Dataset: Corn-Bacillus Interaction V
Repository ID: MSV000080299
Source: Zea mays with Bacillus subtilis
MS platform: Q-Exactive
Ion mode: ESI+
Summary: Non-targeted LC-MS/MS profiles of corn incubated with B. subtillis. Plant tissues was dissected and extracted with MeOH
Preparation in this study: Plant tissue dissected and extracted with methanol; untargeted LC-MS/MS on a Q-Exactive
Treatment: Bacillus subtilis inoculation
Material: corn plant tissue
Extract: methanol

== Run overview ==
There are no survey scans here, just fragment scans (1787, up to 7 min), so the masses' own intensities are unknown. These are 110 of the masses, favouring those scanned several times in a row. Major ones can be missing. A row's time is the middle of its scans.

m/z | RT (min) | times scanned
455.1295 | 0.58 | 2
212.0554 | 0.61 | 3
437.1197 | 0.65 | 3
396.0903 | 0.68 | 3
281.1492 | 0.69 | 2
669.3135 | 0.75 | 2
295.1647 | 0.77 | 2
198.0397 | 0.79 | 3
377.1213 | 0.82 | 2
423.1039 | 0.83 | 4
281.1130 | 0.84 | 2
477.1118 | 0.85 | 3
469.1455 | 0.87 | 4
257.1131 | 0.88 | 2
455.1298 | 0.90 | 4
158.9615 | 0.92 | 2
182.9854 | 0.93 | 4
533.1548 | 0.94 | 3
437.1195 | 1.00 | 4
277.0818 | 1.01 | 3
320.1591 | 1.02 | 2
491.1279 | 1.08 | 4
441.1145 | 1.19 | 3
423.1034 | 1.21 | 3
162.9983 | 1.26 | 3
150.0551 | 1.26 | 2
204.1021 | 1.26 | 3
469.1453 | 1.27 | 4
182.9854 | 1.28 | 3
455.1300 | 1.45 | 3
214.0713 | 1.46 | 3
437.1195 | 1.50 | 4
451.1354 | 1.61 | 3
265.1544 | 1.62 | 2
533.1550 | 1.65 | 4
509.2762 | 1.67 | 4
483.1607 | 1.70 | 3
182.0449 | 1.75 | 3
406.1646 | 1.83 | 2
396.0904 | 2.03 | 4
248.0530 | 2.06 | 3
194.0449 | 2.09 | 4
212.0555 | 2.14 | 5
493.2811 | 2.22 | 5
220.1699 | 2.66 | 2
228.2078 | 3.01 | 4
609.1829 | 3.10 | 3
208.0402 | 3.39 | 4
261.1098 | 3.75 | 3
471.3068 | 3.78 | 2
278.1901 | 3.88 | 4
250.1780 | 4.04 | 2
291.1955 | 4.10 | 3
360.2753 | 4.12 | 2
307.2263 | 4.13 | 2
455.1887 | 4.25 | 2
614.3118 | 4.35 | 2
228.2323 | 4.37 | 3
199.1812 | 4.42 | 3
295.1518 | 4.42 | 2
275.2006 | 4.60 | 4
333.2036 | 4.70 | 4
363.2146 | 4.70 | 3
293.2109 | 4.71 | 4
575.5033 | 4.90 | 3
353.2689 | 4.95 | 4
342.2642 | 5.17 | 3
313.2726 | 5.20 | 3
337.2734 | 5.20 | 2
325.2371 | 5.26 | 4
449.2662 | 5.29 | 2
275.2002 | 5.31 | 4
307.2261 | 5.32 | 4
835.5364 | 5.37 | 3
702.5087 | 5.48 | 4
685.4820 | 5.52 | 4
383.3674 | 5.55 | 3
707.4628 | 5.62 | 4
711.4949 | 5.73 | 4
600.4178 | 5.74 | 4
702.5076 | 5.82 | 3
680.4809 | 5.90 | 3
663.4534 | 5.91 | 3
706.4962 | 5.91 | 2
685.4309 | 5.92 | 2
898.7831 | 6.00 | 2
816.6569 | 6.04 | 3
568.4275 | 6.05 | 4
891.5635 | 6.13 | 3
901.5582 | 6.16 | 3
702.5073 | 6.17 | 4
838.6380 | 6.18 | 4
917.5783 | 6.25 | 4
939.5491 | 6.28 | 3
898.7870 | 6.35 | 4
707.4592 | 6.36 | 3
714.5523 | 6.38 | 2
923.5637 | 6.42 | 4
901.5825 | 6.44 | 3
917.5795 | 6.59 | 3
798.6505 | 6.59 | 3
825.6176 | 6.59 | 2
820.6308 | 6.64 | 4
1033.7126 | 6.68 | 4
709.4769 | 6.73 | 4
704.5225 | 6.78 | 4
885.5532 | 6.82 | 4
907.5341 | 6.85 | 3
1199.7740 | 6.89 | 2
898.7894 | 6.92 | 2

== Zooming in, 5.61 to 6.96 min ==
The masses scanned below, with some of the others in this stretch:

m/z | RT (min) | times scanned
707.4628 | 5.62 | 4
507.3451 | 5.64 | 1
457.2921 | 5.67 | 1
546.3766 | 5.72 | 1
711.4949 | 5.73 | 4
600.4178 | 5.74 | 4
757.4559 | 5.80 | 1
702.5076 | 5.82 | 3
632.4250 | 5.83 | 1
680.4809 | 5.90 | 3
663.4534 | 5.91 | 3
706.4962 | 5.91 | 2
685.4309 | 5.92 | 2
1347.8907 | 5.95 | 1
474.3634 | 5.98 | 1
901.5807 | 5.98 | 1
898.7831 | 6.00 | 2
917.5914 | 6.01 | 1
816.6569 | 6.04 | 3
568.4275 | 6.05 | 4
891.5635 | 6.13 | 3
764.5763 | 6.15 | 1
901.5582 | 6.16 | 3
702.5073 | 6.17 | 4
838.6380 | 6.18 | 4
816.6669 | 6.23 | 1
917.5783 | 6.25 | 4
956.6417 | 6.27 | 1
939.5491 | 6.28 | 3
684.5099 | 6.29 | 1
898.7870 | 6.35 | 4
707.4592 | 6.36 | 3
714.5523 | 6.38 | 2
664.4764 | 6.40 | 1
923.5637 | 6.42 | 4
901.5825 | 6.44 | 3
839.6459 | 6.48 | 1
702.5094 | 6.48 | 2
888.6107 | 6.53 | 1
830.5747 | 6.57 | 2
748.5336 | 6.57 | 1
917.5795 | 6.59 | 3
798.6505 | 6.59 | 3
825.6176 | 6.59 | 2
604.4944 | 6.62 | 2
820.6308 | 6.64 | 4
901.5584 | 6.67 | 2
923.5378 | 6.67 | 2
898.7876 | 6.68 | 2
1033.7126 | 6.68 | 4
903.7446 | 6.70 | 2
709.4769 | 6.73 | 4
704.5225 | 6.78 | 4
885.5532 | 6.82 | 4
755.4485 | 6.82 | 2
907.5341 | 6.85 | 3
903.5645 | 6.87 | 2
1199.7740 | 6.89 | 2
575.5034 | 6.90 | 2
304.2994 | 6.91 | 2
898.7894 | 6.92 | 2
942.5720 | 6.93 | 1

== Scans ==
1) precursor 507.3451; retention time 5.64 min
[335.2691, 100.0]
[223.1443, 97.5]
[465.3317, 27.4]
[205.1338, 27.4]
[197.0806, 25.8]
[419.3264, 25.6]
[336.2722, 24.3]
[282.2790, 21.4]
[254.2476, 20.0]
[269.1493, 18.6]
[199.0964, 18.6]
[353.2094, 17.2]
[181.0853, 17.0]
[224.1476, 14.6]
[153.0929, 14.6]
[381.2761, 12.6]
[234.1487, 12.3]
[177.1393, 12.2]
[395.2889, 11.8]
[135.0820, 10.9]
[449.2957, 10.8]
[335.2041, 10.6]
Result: No confident formula. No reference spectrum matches.

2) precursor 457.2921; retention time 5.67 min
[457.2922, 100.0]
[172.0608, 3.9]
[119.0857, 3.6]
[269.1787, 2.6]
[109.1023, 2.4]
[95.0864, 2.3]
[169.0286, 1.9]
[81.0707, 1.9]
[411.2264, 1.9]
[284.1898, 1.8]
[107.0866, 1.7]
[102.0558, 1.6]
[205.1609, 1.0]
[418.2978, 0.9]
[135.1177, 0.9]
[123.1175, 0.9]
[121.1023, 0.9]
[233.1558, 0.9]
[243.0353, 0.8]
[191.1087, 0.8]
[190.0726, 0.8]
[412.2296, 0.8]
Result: Ion formula probably C26H42NaO5+. This ion alone may not settle the call.

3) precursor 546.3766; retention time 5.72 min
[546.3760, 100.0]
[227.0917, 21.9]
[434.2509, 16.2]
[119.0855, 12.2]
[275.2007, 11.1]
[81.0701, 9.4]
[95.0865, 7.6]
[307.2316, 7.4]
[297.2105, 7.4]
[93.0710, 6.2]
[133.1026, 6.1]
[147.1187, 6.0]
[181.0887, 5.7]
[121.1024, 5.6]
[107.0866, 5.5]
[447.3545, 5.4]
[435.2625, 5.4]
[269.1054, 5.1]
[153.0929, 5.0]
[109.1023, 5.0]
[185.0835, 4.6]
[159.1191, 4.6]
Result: Ion formula probably C32H52NO6+. A better scan would help confirm this.

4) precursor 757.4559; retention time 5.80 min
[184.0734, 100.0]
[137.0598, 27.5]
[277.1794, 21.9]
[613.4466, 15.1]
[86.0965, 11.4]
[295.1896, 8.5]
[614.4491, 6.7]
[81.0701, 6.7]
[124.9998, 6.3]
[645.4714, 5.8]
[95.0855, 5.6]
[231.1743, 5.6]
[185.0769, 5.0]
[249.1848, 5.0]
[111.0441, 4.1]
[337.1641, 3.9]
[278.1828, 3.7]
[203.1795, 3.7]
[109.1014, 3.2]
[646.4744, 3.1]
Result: Fragments with one fitting formula: 95.0855 C7H11+, 86.0965 C5H12N+, 81.0701 C6H9+. No confident formula. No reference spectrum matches.

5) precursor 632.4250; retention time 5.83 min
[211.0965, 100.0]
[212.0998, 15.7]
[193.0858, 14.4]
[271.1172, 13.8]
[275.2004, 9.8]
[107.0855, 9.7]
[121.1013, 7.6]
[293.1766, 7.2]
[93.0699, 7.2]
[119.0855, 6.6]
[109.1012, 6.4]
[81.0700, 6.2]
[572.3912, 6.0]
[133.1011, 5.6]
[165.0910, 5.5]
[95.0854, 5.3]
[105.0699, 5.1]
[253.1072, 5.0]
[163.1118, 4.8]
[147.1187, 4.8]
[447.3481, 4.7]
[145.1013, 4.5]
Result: Fragments with one fitting formula: 133.1011 C10H13+, 121.1013 C9H13+, 119.0855 C9H11+, 109.1012 C8H13+, 107.0855 C8H11+, 105.0699 C8H9+, 95.0854 C7H11+, 93.0699 C7H9+, 81.0700 C6H9+. No confident formula. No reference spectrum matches.

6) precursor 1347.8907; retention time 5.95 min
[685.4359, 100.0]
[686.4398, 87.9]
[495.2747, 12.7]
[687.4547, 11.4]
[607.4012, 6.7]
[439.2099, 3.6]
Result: Ion formula probably C84H126NaO8P2+. This ion alone may not settle the call. Some main peaks are unassigned, so the spectrum may be mixed.

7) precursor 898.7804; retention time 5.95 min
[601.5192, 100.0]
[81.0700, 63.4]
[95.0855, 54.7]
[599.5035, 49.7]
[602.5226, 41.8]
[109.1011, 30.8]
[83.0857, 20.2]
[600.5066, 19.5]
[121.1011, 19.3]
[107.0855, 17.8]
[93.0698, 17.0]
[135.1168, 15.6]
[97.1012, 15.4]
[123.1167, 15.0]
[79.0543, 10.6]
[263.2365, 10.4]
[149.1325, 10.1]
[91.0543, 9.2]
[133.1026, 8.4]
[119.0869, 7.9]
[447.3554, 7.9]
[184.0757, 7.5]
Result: Ion formula probably C57H104NO6+.
Peaks:
601.5192: C39H69O4+
599.5035: C39H67O4+
263.2365: C18H31O+
184.0757: C12H10NO+
149.1325: C11H17+
135.1168: C10H15+
123.1167: C9H15+
121.1011: C9H13+
109.1011: C8H13+
107.0855: C8H11+
97.1012: C7H13+
95.0855: C7H11+
93.0698: C7H9+
91.0543: C7H7+
83.0857: C6H11+
81.0700: C6H9+
79.0543: C6H7+

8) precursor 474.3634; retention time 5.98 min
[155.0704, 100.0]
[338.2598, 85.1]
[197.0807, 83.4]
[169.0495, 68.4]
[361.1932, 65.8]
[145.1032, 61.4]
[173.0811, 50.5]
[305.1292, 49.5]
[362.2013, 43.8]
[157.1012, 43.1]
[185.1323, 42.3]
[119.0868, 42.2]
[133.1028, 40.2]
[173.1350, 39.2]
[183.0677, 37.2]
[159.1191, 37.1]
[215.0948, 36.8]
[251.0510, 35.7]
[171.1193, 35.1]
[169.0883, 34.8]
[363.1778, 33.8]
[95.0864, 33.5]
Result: Fragments with one fitting formula: 157.1012 C12H13+, 155.0704 C8H11O3+, 95.0864 C7H11+. No confident formula. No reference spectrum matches.

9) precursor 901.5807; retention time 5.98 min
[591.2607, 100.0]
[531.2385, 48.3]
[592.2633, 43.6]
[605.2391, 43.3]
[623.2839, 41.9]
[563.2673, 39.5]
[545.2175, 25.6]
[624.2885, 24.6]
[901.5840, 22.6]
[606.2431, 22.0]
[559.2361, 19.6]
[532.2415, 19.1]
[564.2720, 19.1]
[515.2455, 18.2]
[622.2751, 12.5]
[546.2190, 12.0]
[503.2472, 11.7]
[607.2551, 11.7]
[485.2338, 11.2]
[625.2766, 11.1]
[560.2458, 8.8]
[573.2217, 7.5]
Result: Ion C56H77N4O6+, likely [M+H]+ of C56H76N4O6; structure open.
Candidates for C56H76N4O6 [M+H]+, with the chance of each:
C=CC1=C(C)C2=NC1=CC1=NC(=CC3=C(C)C4=C(O)C(OC)(C(=O)OC)C(=C5NC(=C2)C(C)C5CCC(=O)OCC=C(C)CCCC(C)CCCC(C)CCCC(C)C)C4=N3)C(CC)=C1C 19%
other 81%
Peaks:
901.5840: precursor
623.2839: C36H39N4O6+
607.2551: C35H35N4O6+
605.2391: C35H33N4O6+
591.2607: C35H35N4O5+
563.2673: C34H35N4O4+
560.2458: C36H34NO5+
559.2361: C34H31N4O4+
545.2175: C33H29N4O4+
531.2385: C33H31N4O3+
503.2472: C34H33NO3+•

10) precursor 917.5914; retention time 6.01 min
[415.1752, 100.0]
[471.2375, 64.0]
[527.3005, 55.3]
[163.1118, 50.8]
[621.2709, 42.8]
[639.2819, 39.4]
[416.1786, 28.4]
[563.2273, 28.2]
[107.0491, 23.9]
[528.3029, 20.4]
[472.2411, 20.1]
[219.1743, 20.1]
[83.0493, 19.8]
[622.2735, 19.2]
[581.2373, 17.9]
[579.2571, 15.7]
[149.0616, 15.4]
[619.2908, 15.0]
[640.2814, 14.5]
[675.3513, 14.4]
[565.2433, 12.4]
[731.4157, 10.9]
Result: Ion formula probably C56H87O6P2+. This ion alone may not settle the call.
Peaks:
219.1743: C15H23O+
163.1118: C11H15O+
107.0491: C7H7O+
83.0493: C5H7O+

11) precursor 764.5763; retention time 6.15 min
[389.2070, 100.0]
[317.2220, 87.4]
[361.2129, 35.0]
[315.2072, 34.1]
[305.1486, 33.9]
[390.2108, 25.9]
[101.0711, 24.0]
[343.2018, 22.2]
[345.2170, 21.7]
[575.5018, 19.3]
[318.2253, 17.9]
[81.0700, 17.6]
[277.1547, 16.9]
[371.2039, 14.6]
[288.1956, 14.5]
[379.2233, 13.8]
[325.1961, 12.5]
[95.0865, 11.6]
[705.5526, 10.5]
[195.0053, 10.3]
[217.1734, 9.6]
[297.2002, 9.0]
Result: Fragments with one fitting formula: 101.0711 C4H9N2O+, 81.0700 C6H9+. No confident formula. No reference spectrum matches.

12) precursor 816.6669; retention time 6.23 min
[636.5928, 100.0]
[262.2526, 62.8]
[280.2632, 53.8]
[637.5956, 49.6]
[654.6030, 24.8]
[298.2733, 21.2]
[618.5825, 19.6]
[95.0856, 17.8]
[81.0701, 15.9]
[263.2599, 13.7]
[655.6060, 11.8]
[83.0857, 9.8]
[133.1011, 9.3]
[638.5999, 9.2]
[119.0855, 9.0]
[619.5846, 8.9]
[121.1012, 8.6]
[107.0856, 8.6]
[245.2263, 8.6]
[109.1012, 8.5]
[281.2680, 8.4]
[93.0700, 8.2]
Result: Fragments with one fitting formula: 133.1011 C10H13+, 121.1012 C9H13+, 119.0855 C9H11+, 109.1012 C8H13+, 107.0856 C8H11+, 95.0856 C7H11+, 93.0700 C7H9+, 83.0857 C6H11+, 81.0701 C6H9+. No confident formula. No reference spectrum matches.

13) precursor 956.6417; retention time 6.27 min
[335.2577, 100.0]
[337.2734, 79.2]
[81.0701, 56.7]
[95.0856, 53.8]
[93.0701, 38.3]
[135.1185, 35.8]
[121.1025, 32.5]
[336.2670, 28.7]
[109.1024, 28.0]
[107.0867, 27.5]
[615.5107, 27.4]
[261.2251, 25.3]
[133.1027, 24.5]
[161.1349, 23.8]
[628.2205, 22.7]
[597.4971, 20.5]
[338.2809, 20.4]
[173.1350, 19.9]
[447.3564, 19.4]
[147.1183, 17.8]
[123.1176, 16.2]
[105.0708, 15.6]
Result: Fragments with one fitting formula: 123.1176 C9H15+, 105.0708 C8H9+, 95.0856 C7H11+, 93.0701 C7H9+, 81.0701 C6H9+. No confident formula. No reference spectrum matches.

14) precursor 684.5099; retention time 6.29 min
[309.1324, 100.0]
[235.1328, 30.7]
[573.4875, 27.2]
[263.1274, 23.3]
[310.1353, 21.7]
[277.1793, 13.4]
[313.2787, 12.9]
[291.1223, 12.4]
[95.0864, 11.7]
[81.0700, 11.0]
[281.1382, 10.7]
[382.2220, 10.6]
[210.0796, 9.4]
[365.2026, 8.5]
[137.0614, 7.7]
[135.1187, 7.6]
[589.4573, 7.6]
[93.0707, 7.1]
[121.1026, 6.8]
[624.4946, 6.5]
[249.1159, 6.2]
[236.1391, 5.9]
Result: Fragments with one fitting formula: 95.0864 C7H11+, 93.0707 C7H9+, 81.0700 C6H9+. No confident formula. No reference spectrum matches.

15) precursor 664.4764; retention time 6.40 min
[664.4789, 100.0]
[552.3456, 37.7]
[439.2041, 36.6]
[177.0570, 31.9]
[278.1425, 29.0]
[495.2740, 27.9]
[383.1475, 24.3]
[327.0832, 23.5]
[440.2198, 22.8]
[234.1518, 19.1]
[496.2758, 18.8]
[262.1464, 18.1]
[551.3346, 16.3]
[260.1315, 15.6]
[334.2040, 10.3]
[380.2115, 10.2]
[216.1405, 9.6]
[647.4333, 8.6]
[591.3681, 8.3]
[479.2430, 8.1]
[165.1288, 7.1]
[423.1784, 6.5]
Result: No confident formula. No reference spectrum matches.

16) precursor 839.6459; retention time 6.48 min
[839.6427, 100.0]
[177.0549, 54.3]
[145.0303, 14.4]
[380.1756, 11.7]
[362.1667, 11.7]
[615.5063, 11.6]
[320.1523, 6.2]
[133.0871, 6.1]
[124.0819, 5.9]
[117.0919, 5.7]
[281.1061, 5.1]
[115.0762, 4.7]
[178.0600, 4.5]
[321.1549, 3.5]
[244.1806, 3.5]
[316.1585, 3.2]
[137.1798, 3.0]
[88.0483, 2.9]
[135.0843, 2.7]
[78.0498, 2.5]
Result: Fragments with one fitting formula: 117.0919 C6H13O2+, 115.0762 C6H11O2+. No confident formula. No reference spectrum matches.

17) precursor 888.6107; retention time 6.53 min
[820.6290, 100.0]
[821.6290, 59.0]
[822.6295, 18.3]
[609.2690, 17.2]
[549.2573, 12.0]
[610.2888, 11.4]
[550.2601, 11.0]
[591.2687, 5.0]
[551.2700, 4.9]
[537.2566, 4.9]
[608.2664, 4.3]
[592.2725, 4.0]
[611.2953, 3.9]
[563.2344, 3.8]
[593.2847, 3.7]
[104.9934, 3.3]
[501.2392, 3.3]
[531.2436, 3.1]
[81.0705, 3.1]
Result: Ion formula probably C49H88NNaO9P+. This ion alone may not settle the call.

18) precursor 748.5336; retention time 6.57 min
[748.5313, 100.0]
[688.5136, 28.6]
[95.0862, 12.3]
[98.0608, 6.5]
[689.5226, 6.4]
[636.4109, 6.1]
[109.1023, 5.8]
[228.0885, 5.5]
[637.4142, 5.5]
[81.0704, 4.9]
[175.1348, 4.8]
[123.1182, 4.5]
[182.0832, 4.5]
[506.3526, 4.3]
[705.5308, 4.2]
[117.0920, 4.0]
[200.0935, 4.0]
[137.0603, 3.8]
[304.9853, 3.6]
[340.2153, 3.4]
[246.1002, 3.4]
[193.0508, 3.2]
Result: Losses from the precursor: HNCO to 705.5308, C2H4O2 to 688.5136. Fragments with one fitting formula: 137.0603 C8H9O2+, 98.0608 C5H8NO+, 95.0862 C7H11+, 81.0704 C6H9+. No confident formula. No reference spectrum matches.

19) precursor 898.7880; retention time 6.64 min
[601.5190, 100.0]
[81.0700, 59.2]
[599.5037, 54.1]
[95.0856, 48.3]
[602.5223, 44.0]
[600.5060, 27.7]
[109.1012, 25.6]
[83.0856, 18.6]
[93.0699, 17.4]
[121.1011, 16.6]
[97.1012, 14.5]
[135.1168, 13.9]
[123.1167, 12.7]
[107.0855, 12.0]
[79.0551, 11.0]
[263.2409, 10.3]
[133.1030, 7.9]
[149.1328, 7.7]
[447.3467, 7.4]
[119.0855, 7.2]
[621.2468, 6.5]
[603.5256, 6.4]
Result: Level 3: TG 54:5 | C57H100O6 | [M+NH4]+.
Peaks:
601.5190: C39H69O4+
599.5037: C39H67O4+
447.3467: C28H47O4+
149.1328: C11H17+
135.1168: C10H15+
123.1167: C9H15+
121.1011: C9H13+
119.0855: C9H11+
109.1012: C8H13+
107.0855: C8H11+
97.1012: C7H13+
95.0856: C7H11+
93.0699: C7H9+
83.0856: C6H11+
81.0700: C6H9+
79.0551: C6H7+

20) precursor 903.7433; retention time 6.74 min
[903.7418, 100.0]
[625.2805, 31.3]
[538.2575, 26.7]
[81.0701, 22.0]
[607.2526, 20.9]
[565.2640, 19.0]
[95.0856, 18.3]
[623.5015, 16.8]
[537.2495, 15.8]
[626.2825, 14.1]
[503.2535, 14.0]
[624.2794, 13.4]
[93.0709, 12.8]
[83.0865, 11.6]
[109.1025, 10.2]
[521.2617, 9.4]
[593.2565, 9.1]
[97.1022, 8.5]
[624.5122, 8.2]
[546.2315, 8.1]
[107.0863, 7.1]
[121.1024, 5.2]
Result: Appears at about the same time as scan 19, and together they fit one molecule, C57H100O6, as [M+NH4]+ there and [M+Na]+ here. So this ion is probably C57H100NaO6+.

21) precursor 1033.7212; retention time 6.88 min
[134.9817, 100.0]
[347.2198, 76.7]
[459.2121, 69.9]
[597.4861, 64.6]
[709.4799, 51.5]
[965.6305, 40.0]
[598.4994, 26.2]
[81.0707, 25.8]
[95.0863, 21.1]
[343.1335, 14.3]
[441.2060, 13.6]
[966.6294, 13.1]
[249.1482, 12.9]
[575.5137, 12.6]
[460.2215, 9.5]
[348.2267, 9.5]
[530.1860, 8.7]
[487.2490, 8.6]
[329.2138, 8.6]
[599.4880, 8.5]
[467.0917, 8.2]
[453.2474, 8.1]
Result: Fragments with one fitting formula: 95.0863 C7H11+, 81.0707 C6H9+. No confident formula. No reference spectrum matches.

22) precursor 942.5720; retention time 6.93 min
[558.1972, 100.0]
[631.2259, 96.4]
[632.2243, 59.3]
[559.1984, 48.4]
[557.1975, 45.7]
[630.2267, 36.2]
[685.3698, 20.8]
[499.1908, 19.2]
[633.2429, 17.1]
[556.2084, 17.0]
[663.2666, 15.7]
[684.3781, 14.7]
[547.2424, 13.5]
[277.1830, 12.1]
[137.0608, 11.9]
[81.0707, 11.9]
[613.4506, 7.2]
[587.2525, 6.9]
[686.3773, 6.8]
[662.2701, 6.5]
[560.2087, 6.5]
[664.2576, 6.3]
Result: Ion formula probably C57H76N5O7+. This ion alone may not settle the call.
Peaks:
686.3773: C40H52N3O7+
685.3698: C40H51N3O7+•
663.2666: C37H37N5O7+•
632.2243: C36H32N4O7+•
630.2267: C37H32N3O7+
560.2087: C35H30NO6+
558.1972: C29H28N5O7+
557.1975: C36H29O6+
556.2084: C31H30N3O7+
547.2424: C31H35N2O7+
277.1830: C20H23N+•
81.0707: C6H9+

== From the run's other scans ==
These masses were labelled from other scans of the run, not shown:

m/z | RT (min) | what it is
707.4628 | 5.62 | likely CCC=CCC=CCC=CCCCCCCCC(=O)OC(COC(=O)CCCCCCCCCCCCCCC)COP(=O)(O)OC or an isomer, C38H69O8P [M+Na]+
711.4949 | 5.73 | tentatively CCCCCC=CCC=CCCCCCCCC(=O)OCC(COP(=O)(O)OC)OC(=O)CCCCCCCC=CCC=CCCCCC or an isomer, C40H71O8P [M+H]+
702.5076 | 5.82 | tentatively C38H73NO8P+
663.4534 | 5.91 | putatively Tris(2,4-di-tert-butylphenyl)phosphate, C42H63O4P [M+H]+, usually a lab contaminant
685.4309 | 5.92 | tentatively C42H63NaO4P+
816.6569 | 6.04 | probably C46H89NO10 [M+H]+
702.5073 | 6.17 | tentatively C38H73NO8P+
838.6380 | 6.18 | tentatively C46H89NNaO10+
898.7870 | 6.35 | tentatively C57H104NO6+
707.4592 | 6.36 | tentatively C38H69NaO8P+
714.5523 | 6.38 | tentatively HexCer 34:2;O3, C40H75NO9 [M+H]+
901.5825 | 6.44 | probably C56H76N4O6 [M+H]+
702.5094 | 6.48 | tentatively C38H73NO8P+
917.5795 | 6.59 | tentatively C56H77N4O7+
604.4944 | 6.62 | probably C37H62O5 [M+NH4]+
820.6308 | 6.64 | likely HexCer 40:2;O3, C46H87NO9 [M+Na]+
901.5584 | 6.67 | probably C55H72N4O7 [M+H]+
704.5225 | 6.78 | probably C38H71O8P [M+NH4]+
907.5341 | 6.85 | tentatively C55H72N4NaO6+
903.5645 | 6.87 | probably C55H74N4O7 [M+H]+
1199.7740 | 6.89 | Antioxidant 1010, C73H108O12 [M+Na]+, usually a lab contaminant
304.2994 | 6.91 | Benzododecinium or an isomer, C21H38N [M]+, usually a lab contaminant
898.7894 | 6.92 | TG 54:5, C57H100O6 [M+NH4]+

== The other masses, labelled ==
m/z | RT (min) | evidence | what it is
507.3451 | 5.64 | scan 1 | unlabelled
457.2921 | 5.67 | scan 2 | tentatively C26H42NaO5+
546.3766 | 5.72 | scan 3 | tentatively C32H52NO6+
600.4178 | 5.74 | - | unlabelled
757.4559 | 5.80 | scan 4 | unlabelled
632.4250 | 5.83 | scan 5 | unlabelled
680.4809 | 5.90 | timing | probably [M+NH4]+ of the molecule that gives 663.4534 (putatively Tris(2,4-di-tert-butylphenyl)phosphate), usually a lab contaminant
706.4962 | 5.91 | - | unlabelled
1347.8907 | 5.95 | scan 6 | tentatively C84H126NaO8P2+ (the spectrum may be mixed)
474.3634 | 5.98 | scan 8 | unlabelled
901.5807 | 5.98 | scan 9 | probably C56H76N4O6 [M+H]+
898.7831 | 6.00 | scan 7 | tentatively C57H104NO6+
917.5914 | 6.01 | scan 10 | tentatively C56H87O6P2+
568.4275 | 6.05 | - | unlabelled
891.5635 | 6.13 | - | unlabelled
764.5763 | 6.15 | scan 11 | unlabelled
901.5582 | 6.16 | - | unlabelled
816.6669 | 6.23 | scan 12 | unlabelled
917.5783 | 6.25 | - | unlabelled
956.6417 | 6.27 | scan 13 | unlabelled
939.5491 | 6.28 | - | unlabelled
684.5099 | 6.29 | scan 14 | unlabelled
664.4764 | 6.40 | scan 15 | unlabelled
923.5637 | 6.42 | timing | probably [M+Na]+ of the molecule that gives 901.5825 (C56H76N4O6)
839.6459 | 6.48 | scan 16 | unlabelled
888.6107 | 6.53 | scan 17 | tentatively C49H88NNaO9P+
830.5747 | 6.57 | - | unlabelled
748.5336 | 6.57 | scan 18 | unlabelled
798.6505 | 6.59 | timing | probably [M+H]+ of the molecule that gives 820.6308 (likely HexCer 40:2;O3)
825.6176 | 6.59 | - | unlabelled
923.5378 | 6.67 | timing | probably [M+Na]+ of the molecule that gives 901.5584 (C55H72N4O7)
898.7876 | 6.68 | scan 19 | TG 54:5, C57H100O6 [M+NH4]+
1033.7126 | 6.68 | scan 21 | unlabelled
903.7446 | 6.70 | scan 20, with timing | probably [M+Na]+ of the molecule that gives 898.7876 (TG 54:5)
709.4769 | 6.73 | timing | probably [M+Na]+ of the molecule that gives 704.5225 (C38H71O8P)
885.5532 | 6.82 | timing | probably [M+H-H2O]+ of the molecule that gives 903.5645 (C55H74N4O7)
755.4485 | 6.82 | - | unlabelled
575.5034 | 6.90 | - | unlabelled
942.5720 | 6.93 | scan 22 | tentatively C57H76N5O7+

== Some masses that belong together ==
- At 5.91 min, 2 masses probably come from one molecule, putatively Tris(2,4-di-tert-butylphenyl)phosphate (C42H63O4P), usually a lab contaminant: 663.4534 [M+H]+ and 680.4809 [M+NH4]+.
- At 6.44 min, 2 masses probably come from one molecule, C56H76N4O6: 901.5825 [M+H]+ and 923.5637 [M+Na]+.
- At 6.64 min, 2 masses probably come from one molecule, likely HexCer 40:2;O3 (C46H87NO9): 820.6308 [M+Na]+ and 798.6505 [M+H]+.
- At 6.67 min, 2 masses probably come from one molecule, C55H72N4O7: 901.5584 [M+H]+ and 923.5378 [M+Na]+.
- At 6.68 min, 2 masses probably come from one molecule, TG 54:5 (C57H100O6): 898.7876 [M+NH4]+ and 903.7446 [M+Na]+.
- At 6.78 min, 2 masses probably come from one molecule, C38H71O8P: 704.5225 [M+NH4]+ and 709.4769 [M+Na]+.
- At 6.87 min, 2 masses probably come from one molecule, C55H74N4O7: 903.5645 [M+H]+ and 885.5532 [M+H-H2O]+.